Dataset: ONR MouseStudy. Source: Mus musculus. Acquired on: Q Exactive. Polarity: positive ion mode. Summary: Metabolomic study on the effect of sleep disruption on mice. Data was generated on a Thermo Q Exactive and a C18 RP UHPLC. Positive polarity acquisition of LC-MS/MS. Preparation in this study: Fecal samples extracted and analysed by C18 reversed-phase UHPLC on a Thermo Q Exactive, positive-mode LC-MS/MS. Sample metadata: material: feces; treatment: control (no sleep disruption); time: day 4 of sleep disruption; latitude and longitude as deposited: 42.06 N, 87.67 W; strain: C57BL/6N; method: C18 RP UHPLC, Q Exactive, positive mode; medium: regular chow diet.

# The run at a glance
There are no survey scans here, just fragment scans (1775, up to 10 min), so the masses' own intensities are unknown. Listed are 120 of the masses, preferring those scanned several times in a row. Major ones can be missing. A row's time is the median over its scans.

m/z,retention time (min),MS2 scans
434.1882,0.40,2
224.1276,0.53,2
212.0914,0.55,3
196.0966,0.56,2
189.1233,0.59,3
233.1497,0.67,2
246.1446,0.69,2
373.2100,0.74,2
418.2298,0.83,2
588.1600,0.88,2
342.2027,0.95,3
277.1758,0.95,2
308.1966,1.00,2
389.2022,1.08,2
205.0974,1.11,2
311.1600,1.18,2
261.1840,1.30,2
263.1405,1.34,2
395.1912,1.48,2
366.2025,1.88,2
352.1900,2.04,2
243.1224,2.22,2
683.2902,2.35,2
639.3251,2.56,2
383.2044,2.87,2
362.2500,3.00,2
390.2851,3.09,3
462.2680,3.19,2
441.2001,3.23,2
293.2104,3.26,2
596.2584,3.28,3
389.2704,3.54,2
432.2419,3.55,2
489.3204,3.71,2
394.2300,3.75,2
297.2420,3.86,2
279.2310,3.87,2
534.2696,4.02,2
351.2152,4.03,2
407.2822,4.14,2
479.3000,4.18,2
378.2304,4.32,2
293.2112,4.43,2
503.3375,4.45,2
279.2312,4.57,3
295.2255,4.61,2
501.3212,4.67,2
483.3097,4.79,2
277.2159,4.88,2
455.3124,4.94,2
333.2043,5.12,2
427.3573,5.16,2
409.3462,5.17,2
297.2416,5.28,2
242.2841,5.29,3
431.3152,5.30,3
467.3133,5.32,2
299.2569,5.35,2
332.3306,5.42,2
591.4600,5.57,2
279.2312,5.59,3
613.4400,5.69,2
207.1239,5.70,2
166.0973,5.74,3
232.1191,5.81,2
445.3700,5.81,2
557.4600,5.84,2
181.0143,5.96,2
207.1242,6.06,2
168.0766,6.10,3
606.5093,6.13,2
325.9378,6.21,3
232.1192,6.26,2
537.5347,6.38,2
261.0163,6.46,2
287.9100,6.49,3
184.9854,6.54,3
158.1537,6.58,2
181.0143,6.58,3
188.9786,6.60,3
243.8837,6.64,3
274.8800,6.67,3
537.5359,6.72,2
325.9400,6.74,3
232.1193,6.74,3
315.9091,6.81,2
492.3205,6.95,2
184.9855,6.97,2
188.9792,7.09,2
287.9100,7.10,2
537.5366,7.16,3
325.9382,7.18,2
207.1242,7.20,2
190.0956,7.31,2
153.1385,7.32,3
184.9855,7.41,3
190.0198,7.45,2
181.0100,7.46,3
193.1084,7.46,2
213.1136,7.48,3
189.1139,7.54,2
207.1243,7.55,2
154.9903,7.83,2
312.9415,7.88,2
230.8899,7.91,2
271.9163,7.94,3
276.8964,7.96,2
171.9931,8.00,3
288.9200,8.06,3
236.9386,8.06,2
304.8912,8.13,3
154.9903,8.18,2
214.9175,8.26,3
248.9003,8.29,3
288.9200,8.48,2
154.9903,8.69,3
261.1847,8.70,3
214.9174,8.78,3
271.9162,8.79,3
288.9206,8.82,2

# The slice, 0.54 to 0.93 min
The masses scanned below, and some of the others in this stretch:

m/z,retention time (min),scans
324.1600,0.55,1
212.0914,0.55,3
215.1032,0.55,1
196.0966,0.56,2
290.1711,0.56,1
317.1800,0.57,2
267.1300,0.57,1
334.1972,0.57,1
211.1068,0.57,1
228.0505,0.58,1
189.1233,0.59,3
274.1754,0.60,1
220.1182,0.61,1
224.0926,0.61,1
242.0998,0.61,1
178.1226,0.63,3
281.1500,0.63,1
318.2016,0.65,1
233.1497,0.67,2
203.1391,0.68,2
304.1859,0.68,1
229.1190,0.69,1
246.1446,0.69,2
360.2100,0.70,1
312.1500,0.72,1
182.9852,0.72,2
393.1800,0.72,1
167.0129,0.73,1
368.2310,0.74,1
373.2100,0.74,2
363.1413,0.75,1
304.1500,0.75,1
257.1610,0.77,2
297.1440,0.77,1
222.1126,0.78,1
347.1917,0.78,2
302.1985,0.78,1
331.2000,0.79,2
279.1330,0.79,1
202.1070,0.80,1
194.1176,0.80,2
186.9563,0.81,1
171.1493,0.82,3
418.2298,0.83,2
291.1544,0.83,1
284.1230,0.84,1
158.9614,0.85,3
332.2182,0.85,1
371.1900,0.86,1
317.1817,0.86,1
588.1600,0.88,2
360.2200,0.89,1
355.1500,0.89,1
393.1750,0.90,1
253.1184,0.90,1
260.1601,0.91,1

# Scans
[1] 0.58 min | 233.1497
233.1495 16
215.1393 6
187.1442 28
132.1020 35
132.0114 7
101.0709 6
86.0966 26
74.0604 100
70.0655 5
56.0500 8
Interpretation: Likely formula C10H20N2O4 ([M+H]+, ion C10H21N2O4+). Likely class: Carboxylic acids and derivatives.
Peaks: 56.0500 C3H6N+ | 70.0655 C4H8N+ | 74.0604 C3H8NO+ | 86.0966 C5H12N+ | 101.0709 C4H9N2O+ | 132.1020 C6H14NO2+ | 187.1442 C9H19N2O2+ (loss of CH2O2) | 215.1393 C10H19N2O3+ (loss of H2O) | 233.1495 precursor

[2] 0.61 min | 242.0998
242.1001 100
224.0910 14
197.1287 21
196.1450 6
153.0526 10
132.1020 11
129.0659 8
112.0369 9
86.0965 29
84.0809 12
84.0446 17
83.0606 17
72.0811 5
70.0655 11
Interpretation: [M+Na]+ of C9H17NO5, probably pantothenic acid, CC(C)(CO)C(O)C(=O)NCCC(=O)O.
Ranked candidates for C9H17NO5 [M+Na]+: pantothenic acid, CC(C)(CO)C(O)C(=O)NCCC(=O)O 0.73 | none of these 0.27
Peaks: 70.0655 C4H8N+ | 72.0811 C4H10N+ | 84.0446 C4H6NO+ | 84.0809 C5H10N+ | 86.0965 C5H12N+ | 112.0369 C3H7NNaO2+ | 132.1020 C6H14NO2+ | 153.0526 C6H10NaO3+ (loss of C3H7NO2) | 224.0910 C9H15NNaO4+ (loss of H2O) | 242.1001 precursor

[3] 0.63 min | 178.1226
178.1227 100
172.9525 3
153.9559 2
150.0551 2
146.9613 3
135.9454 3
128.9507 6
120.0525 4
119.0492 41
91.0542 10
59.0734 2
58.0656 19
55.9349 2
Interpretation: [M]+ of C11H16NO; a weak lead is trimethyl(phenacyl)azanium, C[N+](C)(C)CC(=O)c1ccccc1 or something close to it.
Ranked candidates for C11H16NO [M]+: trimethyl(phenacyl)azanium, C[N+](C)(C)CC(=O)c1ccccc1 0.44 | none of these 0.56
Peaks: 58.0656 C3H8N+ | 91.0542 C7H7+ (loss of C4H9NO) | 119.0492 C8H7O+ (loss of C3H9N) | 178.1227 precursor

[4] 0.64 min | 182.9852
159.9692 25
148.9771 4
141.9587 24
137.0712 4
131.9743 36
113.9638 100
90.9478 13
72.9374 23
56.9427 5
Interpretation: Reads as inorganic or metal-containing ion.

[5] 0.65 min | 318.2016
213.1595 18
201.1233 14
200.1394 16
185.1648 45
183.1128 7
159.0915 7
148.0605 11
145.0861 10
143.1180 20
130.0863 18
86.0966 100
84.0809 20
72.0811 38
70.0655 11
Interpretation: Likely formula C14H27N3O5 ([M+H]+, ion C14H28N3O5+). This scan alone may not settle the call.
Ranked candidates for C14H27N3O5 [M+H]+: Val-Ile-Ser, CCC(C)C(NC(=O)C(N)C(C)C)C(=O)NC(CO)C(=O)O 0.09 | Val-Leu-Ser, CC(C)CC(NC(=O)C(N)C(C)C)C(=O)NC(CO)C(=O)O 0.04 | Ile-Val-Ser, CCC(C)C(N)C(=O)NC(C(=O)NC(CO)C(=O)O)C(C)C 0.04 | none of these 0.83
Peaks: 70.0655 C4H8N+ | 72.0811 C4H10N+ | 84.0809 C5H10N+ | 86.0966 C5H12N+ | 130.0863 C6H12NO2+ | 143.1180 C7H15N2O+ | 145.0861 C7H13O3+ | 148.0605 C5H10NO4+ | 159.0915 C10H11N2+ | 183.1128 C9H15N2O2+ | 185.1648 C10H21N2O+ | 200.1394 C9H18N3O2+ | 201.1233 C9H17N2O3+ | 213.1595 C11H21N2O2+

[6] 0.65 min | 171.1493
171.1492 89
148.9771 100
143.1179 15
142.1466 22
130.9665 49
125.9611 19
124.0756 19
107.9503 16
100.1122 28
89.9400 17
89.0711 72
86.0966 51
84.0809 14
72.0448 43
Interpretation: Likely formula C9H18N2O ([M+H]+, ion C9H19N2O+).
Ranked candidates for C9H18N2O [M+H]+: 3-Cyclohexyl-1,1-dimethylurea, CN(C)C(=O)NC1CCCCC1 0.12 | 1-Cyclohexyl-3-ethylurea, CCNC(=O)NC1CCCCC1 0.03 | none of these 0.85
Peaks: 72.0448 C3H6NO+ (loss of C6H13N) | 84.0809 C5H10N+ (loss of C4H9NO) | 86.0966 C5H12N+ (loss of C4H7NO) | 89.0711 C3H9N2O+ (loss of C6H10) | 100.1122 C6H14N+ (loss of C3H5NO) | 143.1179 C7H15N2O+ (loss of C2H4) | 171.1492 precursor

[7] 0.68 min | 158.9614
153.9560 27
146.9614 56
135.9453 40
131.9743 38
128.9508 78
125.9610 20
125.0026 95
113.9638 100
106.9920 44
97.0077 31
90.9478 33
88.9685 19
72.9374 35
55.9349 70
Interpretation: Reads as salt cluster ion.

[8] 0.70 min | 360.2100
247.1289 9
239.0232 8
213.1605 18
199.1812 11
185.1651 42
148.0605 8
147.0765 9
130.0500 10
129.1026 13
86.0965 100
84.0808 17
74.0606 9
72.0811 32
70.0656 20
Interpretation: Likely formula C16H29N3O6 ([M+H]+, ion C16H30N3O6+). This scan alone may not settle the call.
Ranked candidates for C16H29N3O6 [M+H]+: Val-Ile-Glu, CCC(C)C(NC(=O)C(N)C(C)C)C(=O)NC(CCC(=O)O)C(=O)O 0.04 | Leu-Val-Glu, CC(C)CC(N)C(=O)NC(C(=O)NC(CCC(=O)O)C(=O)O)C(C)C 0.03 | Ile-Val-Glu, CCC(C)C(N)C(=O)NC(C(=O)NC(CCC(=O)O)C(=O)O)C(C)C 0.03 | none of these 0.90
Peaks: 70.0656 C4H8N+ | 72.0811 C4H10N+ | 74.0606 C3H8NO+ | 84.0808 C5H10N+ | 86.0965 C5H12N+ | 129.1026 C6H13N2O+ | 130.0500 C5H8NO3+ | 147.0765 C5H11N2O3+ | 148.0605 C5H10NO4+ | 185.1651 C10H21N2O+ | 199.1812 C11H23N2O+ | 213.1605 C11H21N2O2+ | 247.1289 C10H19N2O5+

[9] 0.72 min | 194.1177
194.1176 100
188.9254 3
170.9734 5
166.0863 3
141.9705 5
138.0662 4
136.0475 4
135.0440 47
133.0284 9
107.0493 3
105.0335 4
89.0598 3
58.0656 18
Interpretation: Likely formula C11H16NO2 ([M]+, ion C11H16NO2+).
Ranked candidates for C11H16NO2 [M]+: (4-carboxyphenyl)methyl-trimethylazanium, C[N+](C)(C)Cc1ccc(C(=O)O)cc1 0.53 | (3-carboxyphenyl)methyl-trimethylazanium, C[N+](C)(C)Cc1cccc(C(=O)O)c1 0.06 | none of these 0.41
Peaks: 58.0656 C3H8N+ | 105.0335 C7H5O+ (loss of C4H11NO) | 107.0493 C7H7O+ (loss of C4H9NO) | 135.0440 C8H7O2+ (loss of C3H9N) | 166.0863 C9H12NO2+ (loss of C2H4) | 194.1176 precursor

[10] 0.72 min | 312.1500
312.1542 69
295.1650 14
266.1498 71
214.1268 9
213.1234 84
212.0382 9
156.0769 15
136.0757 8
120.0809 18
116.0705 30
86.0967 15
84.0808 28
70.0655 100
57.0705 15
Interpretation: Ion formula probably C12H23N3NaO5+. This ion alone may not settle the call.
Peaks: 57.0705 C4H9+ | 70.0655 C4H8N+ | 84.0808 C5H10N+ | 86.0967 C5H12N+ | 116.0705 C5H10NO2+ | 120.0809 C8H10N+ | 136.0757 C8H10NO+ | 156.0769 C6H10N3O2+ | 213.1234 C10H17N2O3+ (loss of C2H6NNaO2) | 312.1542 precursor

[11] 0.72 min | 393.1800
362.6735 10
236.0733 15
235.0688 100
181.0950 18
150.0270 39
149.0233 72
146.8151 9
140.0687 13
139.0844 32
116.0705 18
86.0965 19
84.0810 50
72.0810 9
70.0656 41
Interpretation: Low-mass fragments fit 116.0705 C5H10NO2+, 86.0965 C5H12N+, 84.0810 C5H10N+, 72.0810 C4H10N+, 70.0656 C4H8N+. Often a marker: 86.0965 (leucine or isoleucine immonium), 84.0810 (lysine or pipecolate immonium), 70.0656 (proline immonium); isomers are possible.

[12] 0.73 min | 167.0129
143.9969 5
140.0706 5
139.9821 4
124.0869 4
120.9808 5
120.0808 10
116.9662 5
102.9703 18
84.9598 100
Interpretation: Reads as calcium adduct ion (CaC5H7N2O2+).

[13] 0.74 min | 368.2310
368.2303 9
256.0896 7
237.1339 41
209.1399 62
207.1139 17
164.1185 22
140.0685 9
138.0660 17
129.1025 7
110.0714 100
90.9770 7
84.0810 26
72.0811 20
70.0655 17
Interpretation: Likely formula C17H29N5O4 ([M+H]+, ion C17H30N5O4+).
Ranked candidates for C17H29N5O4 [M+H]+: CCC(C)C(NC(=O)C(NC(=O)C(N)Cc1cnc[nH]1)C(C)C)C(=O)O 0.17 | CC(C)CC(NC(=O)C(NC(=O)C(N)Cc1cnc[nH]1)C(C)C)C(=O)O 0.06 | none of these 0.77
Peaks: 70.0655 C4H8N+ | 72.0811 C4H10N+ | 84.0810 C5H10N+ | 110.0714 C5H8N3+ | 129.1025 C6H13N2O+ | 138.0660 C6H8N3O+ | 164.1185 C9H14N3+ | 207.1139 C11H15N2O2+ | 209.1399 C10H17N4O+ | 237.1339 C11H17N4O2+ | 368.2303 precursor

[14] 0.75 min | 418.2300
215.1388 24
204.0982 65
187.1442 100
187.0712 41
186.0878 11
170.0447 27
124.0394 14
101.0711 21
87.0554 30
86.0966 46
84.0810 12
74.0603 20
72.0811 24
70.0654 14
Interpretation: Likely formula C17H31N5O7 ([M+H]+, ion C17H32N5O7+). Likely class: Polypeptides.
Ranked candidates for C17H31N5O7 [M+H]+: CC(C)CC(NC(=O)C(N)C(C)O)C(=O)NC(CC(N)=O)C(=O)NC(C)C(=O)O (in silico) 0.10 | CCC(C)C(NC(=O)C(N)C(C)O)C(=O)NC(CC(N)=O)C(=O)NC(C)C(=O)O (in silico) 0.04 | none of these 0.86
Peaks: 70.0654 C4H8N+ | 72.0811 C4H10N+ | 74.0603 C3H8NO+ | 84.0810 C5H10N+ | 86.0966 C5H12N+ | 87.0554 C3H7N2O+ | 101.0711 C4H9N2O+ | 124.0394 C6H6NO2+ | 170.0447 C7H8NO4+ | 186.0878 C7H12N3O3+ | 187.0712 C7H11N2O4+ | 187.1442 C9H19N2O2+ | 204.0982 C7H14N3O4+ | 215.1388 C10H19N2O3+

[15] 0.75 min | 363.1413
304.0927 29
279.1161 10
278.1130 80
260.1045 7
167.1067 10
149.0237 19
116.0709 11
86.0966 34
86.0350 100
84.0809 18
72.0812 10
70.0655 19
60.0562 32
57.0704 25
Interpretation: Low-mass fragments fit 116.0709 C5H10NO2+, 86.0966 C5H12N+, 84.0809 C5H10N+, 72.0812 C4H10N+, 70.0655 C4H8N+, 57.0704 C4H9+. Often a marker: 86.0966 (leucine or isoleucine immonium), 84.0809 (lysine or pipecolate immonium), 70.0655 (proline immonium); isomers are possible.

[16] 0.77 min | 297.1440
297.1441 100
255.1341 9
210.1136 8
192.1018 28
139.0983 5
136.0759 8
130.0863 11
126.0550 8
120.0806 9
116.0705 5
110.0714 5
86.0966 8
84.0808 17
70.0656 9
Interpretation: Likely formula C14H20N2O5 ([M+H]+, ion C14H21N2O5+). Likely class: Carboxylic acids and derivatives. This scan alone may not settle the call.
Ranked candidates for C14H20N2O5 [M+H]+: CC(=O)NC(CCCCn1cc(O)c(=O)cc1C)C(=O)O (in silico) 0.06 | CC(=O)NC(CCCCn1ccc(=O)c(O)c1C)C(=O)O (in silico) 0.04 | CC(=O)NC(CCCCNCC(=O)c1ccco1)C(=O)O (in silico) 0.03 | none of these 0.87
Peaks: 70.0656 C4H8N+ | 84.0808 C5H10N+ | 86.0966 C5H12N+ | 116.0705 C5H10NO2+ | 120.0806 C8H10N+ | 126.0550 C6H8NO2+ | 130.0863 C6H12NO2+ | 136.0759 C8H10NO+ | 192.1018 C11H14NO2+ | 210.1136 C11H16NO3+ (loss of C3H5NO2) | 255.1341 C12H19N2O4+ (loss of C2H2O) | 297.1441 precursor

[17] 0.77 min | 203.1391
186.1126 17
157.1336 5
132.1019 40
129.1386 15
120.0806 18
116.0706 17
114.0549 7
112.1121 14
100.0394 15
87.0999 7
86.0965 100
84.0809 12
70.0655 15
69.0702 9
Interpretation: Likely formula C9H18N2O3 ([M+H]+, ion C9H19N2O3+). Likely class: Carboxylic acids and derivatives.
Ranked candidates for C9H18N2O3 [M+H]+: 2-(3-aminopropanoylamino)-3-methylpentanoic acid, CCC(C)C(NC(=O)CCN)C(=O)O 0.10 | none of these 0.90
Peaks: 69.0702 C5H9+ | 70.0655 C4H8N+ | 84.0809 C5H10N+ | 86.0965 C5H12N+ | 100.0394 C4H6NO2+ | 112.1121 C7H14N+ (loss of C2H5NO3) | 114.0549 C5H8NO2+ (loss of C4H11NO) | 116.0706 C5H10NO2+ (loss of C4H9NO) | 120.0806 C8H10N+ | 129.1386 C7H17N2+ (loss of C2H2O3) | 132.1019 C6H14NO2+ (loss of C3H5NO) | 157.1336 C8H17N2O+ (loss of CH2O2) | 186.1126 C9H16NO3+ (loss of NH3)

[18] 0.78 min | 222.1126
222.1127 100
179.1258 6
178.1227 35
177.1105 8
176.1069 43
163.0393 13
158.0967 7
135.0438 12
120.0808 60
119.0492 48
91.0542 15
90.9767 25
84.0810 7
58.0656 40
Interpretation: Likely formula C12H15NO3 ([M+H]+, ion C12H16NO3+).
Peaks: 58.0656 C3H8N+ | 84.0810 C5H10N+ | 91.0542 C7H7+ | 119.0492 C8H7O+ | 120.0808 C8H10N+ | 135.0438 C8H7O2+ (loss of C4H9NO) | 158.0967 C11H12N+ (loss of CH2O2 + H2O) | 163.0393 C9H7O3+ (loss of C3H9N) | 176.1069 C11H14NO+ (loss of CH2O2) | 178.1227 C11H16NO+ (loss of CO2) | 222.1127 precursor

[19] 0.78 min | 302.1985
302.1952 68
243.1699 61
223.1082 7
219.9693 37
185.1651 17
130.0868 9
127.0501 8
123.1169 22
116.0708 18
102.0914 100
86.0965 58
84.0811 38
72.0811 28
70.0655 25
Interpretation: Ion formula probably C15H28NO5+. This scan alone may not settle the call.
Ranked candidates for C15H27NO5 [M+H]+: CC1(C)CC(OC(=O)CCC(=O)O)CC(C)(C)N1CCO 0.34 | CC1(C)CC(O)CC(C)(C)N1CCOC(=O)CCC(=O)O 0.03 | none of these 0.63
Peaks: 70.0655 C4H8N+ | 72.0811 C4H10N+ | 84.0811 C5H10N+ | 86.0965 C5H12N+ | 102.0914 C5H12NO+ | 116.0708 C5H10NO2+ | 123.1169 C9H15+ | 130.0868 C6H12NO2+ | 302.1952 precursor

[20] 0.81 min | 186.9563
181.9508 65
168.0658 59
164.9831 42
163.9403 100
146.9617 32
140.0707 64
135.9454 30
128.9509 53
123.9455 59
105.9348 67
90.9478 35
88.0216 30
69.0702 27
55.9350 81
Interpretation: Reads as inorganic or metal-containing ion.

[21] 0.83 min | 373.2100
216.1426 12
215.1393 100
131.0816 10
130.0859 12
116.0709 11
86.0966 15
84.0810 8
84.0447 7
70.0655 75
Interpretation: Likely formula C16H28N4O6 ([M+H]+, ion C16H29N4O6+). Likely class: Polypeptides.
Ranked candidates for C16H28N4O6 [M+H]+: CC(NC(=O)C(N)CO)C(=O)N1CCCC1C(=O)NC(C(=O)O)C(C)C (in silico) 0.06 | CC(N)C(=O)NC(CO)C(=O)N1CCCC1C(=O)NC(C(=O)O)C(C)C (in silico) 0.06 | none of these 0.88
Peaks: 70.0655 C4H8N+ | 84.0447 C4H6NO+ | 84.0810 C5H10N+ | 86.0966 C5H12N+ | 116.0709 C5H10NO2+ | 130.0859 C6H12NO2+ | 131.0816 C5H11N2O2+ | 215.1393 C10H19N2O3+

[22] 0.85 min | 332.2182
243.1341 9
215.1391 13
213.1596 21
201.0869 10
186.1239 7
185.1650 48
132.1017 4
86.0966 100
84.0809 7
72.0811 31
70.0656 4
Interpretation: Likely formula C15H29N3O5 ([M+H]+, ion C15H30N3O5+).
Ranked candidates for C15H29N3O5 [M+H]+: Leu-Val-Thr, CC(C)CC(N)C(=O)NC(C(=O)NC(C(=O)O)C(C)O)C(C)C 0.09 | Ile-Val-Thr, CCC(C)C(N)C(=O)NC(C(=O)NC(C(=O)O)C(C)O)C(C)C 0.03 | none of these 0.88
Peaks: 70.0656 C4H8N+ | 72.0811 C4H10N+ | 84.0809 C5H10N+ | 86.0966 C5H12N+ | 132.1017 C6H14NO2+ | 185.1650 C10H21N2O+ | 186.1239 C8H16N3O2+ | 201.0869 C8H13N2O4+ | 213.1596 C11H21N2O2+ | 215.1391 C10H19N2O3+ | 243.1341 C11H19N2O4+ (loss of C4H11NO)

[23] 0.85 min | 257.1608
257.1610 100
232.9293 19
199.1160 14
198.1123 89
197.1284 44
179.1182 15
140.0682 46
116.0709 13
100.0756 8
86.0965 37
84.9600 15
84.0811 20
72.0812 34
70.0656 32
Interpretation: Likely formula C11H20N4O3 ([M+H]+, ion C11H21N4O3+). Likely class: Carboxylic acids and derivatives.
Ranked candidates for C11H20N4O3 [M+H]+: N=C(N)NCCCCC(=O)N1CCCC1C(=O)O (in silico) 0.12 | none of these 0.88
Peaks: 70.0656 C4H8N+ | 72.0812 C4H10N+ | 84.0811 C5H10N+ | 86.0965 C5H12N+ | 100.0756 C5H10NO+ | 116.0709 C5H10NO2+ | 179.1182 C10H15N2O+ (loss of CH6N2O2) | 197.1284 C10H17N2O2+ (loss of CH4N2O) | 198.1123 C10H16NO3+ (loss of CH5N3) | 257.1610 precursor

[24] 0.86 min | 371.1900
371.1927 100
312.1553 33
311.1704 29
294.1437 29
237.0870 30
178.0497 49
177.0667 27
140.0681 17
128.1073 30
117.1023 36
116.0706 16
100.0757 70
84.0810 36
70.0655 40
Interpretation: Ion formula probably C16H27N4O6+.
Peaks: 70.0655 C4H8N+ | 84.0810 C5H10N+ | 100.0757 C5H10NO+ | 116.0706 C5H10NO2+ | 117.1023 C5H13N2O+ | 128.1073 C7H14NO+ | 177.0667 C9H9N2O2+ | 178.0497 C9H8NO3+ | 237.0870 C11H13N2O4+ | 294.1437 C14H20N3O4+ (loss of C2H7NO2) | 311.1704 C14H23N4O4+ (loss of C2H4O2) | 312.1553 C14H22N3O5+ (loss of C2H5NO) | 371.1927 precursor

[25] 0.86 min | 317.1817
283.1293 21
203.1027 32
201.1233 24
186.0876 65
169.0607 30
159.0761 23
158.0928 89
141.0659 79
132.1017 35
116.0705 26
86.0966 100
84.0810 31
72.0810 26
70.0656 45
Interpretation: Likely formula C13H24N4O5 ([M+H]+, ion C13H25N4O5+). Likely class: Polypeptides.
Ranked candidates for C13H24N4O5 [M+H]+: Asn-Ala-Ile, CCC(C)C(NC(=O)C(C)NC(=O)C(N)CC(N)=O)C(=O)O 0.11 | Asn-Ala-Leu, CC(C)CC(NC(=O)C(C)NC(=O)C(N)CC(N)=O)C(=O)O 0.11 | none of these 0.78
Peaks: 70.0656 C4H8N+ | 72.0810 C4H10N+ | 84.0810 C5H10N+ | 86.0966 C5H12N+ | 116.0705 C5H10NO2+ | 132.1017 C6H14NO2+ | 141.0659 C6H9N2O2+ | 158.0928 C6H12N3O2+ | 159.0761 C6H11N2O3+ | 169.0607 C7H9N2O3+ | 186.0876 C7H12N3O3+ | 201.1233 C9H17N2O3+ | 203.1027 C8H15N2O4+

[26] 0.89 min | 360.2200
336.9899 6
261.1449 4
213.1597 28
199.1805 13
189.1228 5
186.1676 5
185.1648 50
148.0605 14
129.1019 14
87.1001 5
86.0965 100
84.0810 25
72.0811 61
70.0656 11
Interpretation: Low-mass fragments fit 86.0965 C5H12N+, 84.0810 C5H10N+, 72.0811 C4H10N+, 70.0656 C4H8N+. Often a marker: 86.0965 (leucine or isoleucine immonium), 84.0810 (lysine or pipecolate immonium); isomers are possible.

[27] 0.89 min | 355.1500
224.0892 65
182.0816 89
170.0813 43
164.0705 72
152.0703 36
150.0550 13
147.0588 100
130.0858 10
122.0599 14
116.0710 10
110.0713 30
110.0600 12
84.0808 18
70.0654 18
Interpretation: Likely formula C16H22N2O7 ([M+H]+, ion C16H23N2O7+). This scan alone may not settle the call.
Peaks: 70.0654 C4H8N+ | 84.0808 C5H10N+ | 110.0600 C6H8NO+ | 116.0710 C5H10NO2+ | 122.0599 C7H8NO+ | 130.0858 C6H12NO2+ | 150.0550 C8H8NO2+ | 152.0703 C8H10NO2+ | 164.0705 C9H10NO2+ | 170.0813 C8H12NO3+ | 182.0816 C9H12NO3+

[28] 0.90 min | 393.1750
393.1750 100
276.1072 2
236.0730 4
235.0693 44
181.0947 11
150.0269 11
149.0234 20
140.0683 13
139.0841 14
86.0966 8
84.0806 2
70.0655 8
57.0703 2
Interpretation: Low-mass fragments fit 86.0966 C5H12N+, 70.0655 C4H8N+. Often a marker: 86.0966 (leucine or isoleucine immonium), 70.0655 (proline immonium); isomers are possible.

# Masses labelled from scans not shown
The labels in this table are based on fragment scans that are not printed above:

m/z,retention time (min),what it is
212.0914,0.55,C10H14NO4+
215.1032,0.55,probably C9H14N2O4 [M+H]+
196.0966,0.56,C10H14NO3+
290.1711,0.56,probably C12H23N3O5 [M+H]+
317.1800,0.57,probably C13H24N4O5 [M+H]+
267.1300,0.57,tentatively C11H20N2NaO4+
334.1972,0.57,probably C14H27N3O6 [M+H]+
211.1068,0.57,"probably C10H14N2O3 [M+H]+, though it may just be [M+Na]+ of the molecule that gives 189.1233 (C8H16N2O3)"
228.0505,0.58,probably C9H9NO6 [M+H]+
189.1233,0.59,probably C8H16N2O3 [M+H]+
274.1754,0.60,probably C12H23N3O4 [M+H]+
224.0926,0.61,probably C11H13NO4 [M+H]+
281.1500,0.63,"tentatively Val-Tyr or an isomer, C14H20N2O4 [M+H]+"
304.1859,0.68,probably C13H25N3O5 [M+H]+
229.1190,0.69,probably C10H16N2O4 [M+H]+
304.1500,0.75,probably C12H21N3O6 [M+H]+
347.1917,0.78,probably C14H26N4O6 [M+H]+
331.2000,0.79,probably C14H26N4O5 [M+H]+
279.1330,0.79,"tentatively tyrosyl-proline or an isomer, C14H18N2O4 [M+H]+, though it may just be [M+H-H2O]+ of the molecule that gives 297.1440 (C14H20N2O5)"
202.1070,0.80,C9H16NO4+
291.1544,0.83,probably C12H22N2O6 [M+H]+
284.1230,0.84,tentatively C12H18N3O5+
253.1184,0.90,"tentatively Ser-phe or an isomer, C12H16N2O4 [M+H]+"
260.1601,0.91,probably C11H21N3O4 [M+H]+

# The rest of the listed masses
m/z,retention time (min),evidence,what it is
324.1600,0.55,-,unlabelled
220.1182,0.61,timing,probably [M+H]+ of the molecule that gives 242.0998 (likely pantothenic acid)
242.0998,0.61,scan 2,"likely pantothenic acid, C9H17NO5 [M+Na]+"
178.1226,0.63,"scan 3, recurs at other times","tentatively trimethyl(phenacyl)azanium or an isomer, C11H16NO [M]+ (perhaps background, or a peak's tail)"
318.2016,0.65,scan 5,probably C14H27N3O5 [M+H]+
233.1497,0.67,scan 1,probably C10H20N2O4 [M+H]+
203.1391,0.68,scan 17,probably C9H18N2O3 [M+H]+
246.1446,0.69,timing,probably [M+NH4]+ of the molecule that gives 229.1190 (C10H16N2O4)
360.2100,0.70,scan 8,probably C16H29N3O6 [M+H]+
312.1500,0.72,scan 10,tentatively C12H23N3NaO5+
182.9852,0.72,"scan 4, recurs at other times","probably an inorganic or metal-containing ion (perhaps background, or a peak's tail)"
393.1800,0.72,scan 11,unlabelled
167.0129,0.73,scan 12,probably a calcium adduct ion
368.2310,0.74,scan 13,probably C17H29N5O4 [M+H]+
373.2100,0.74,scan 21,probably C16H28N4O6 [M+H]+
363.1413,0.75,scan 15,unlabelled
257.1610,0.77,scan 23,probably C11H20N4O3 [M+H]+
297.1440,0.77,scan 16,probably C14H20N2O5 [M+H]+
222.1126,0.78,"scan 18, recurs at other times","probably C12H15NO3 [M+H]+ (perhaps background, or a peak's tail)"
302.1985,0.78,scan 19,tentatively C15H28NO5+
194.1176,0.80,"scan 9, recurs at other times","probably C11H16NO2 [M]+ (perhaps background, or a peak's tail)"
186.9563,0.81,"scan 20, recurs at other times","probably an inorganic or metal-containing ion (perhaps background, or a peak's tail)"
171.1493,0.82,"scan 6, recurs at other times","probably C9H18N2O [M+H]+ (perhaps background, or a peak's tail)"
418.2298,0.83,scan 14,probably C17H31N5O7 [M+H]+
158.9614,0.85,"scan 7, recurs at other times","probably a salt cluster ion (perhaps background, or a peak's tail)"
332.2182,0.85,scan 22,probably C15H29N3O5 [M+H]+
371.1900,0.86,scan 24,tentatively C16H27N4O6+
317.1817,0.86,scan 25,probably C13H24N4O5 [M+H]+
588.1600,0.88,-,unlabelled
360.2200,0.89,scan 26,unlabelled
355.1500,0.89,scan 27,probably C16H22N2O7 [M+H]+
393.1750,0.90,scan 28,unlabelled

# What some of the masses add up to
- At 0.61 min, 2 masses probably come from one molecule, likely pantothenic acid (C9H17NO5): 242.0998 [M+Na]+ and 220.1182 [M+H]+.
- At 0.69 min, 2 masses probably come from one molecule, C10H16N2O4: 229.1190 [M+H]+ and 246.1446 [M+NH4]+.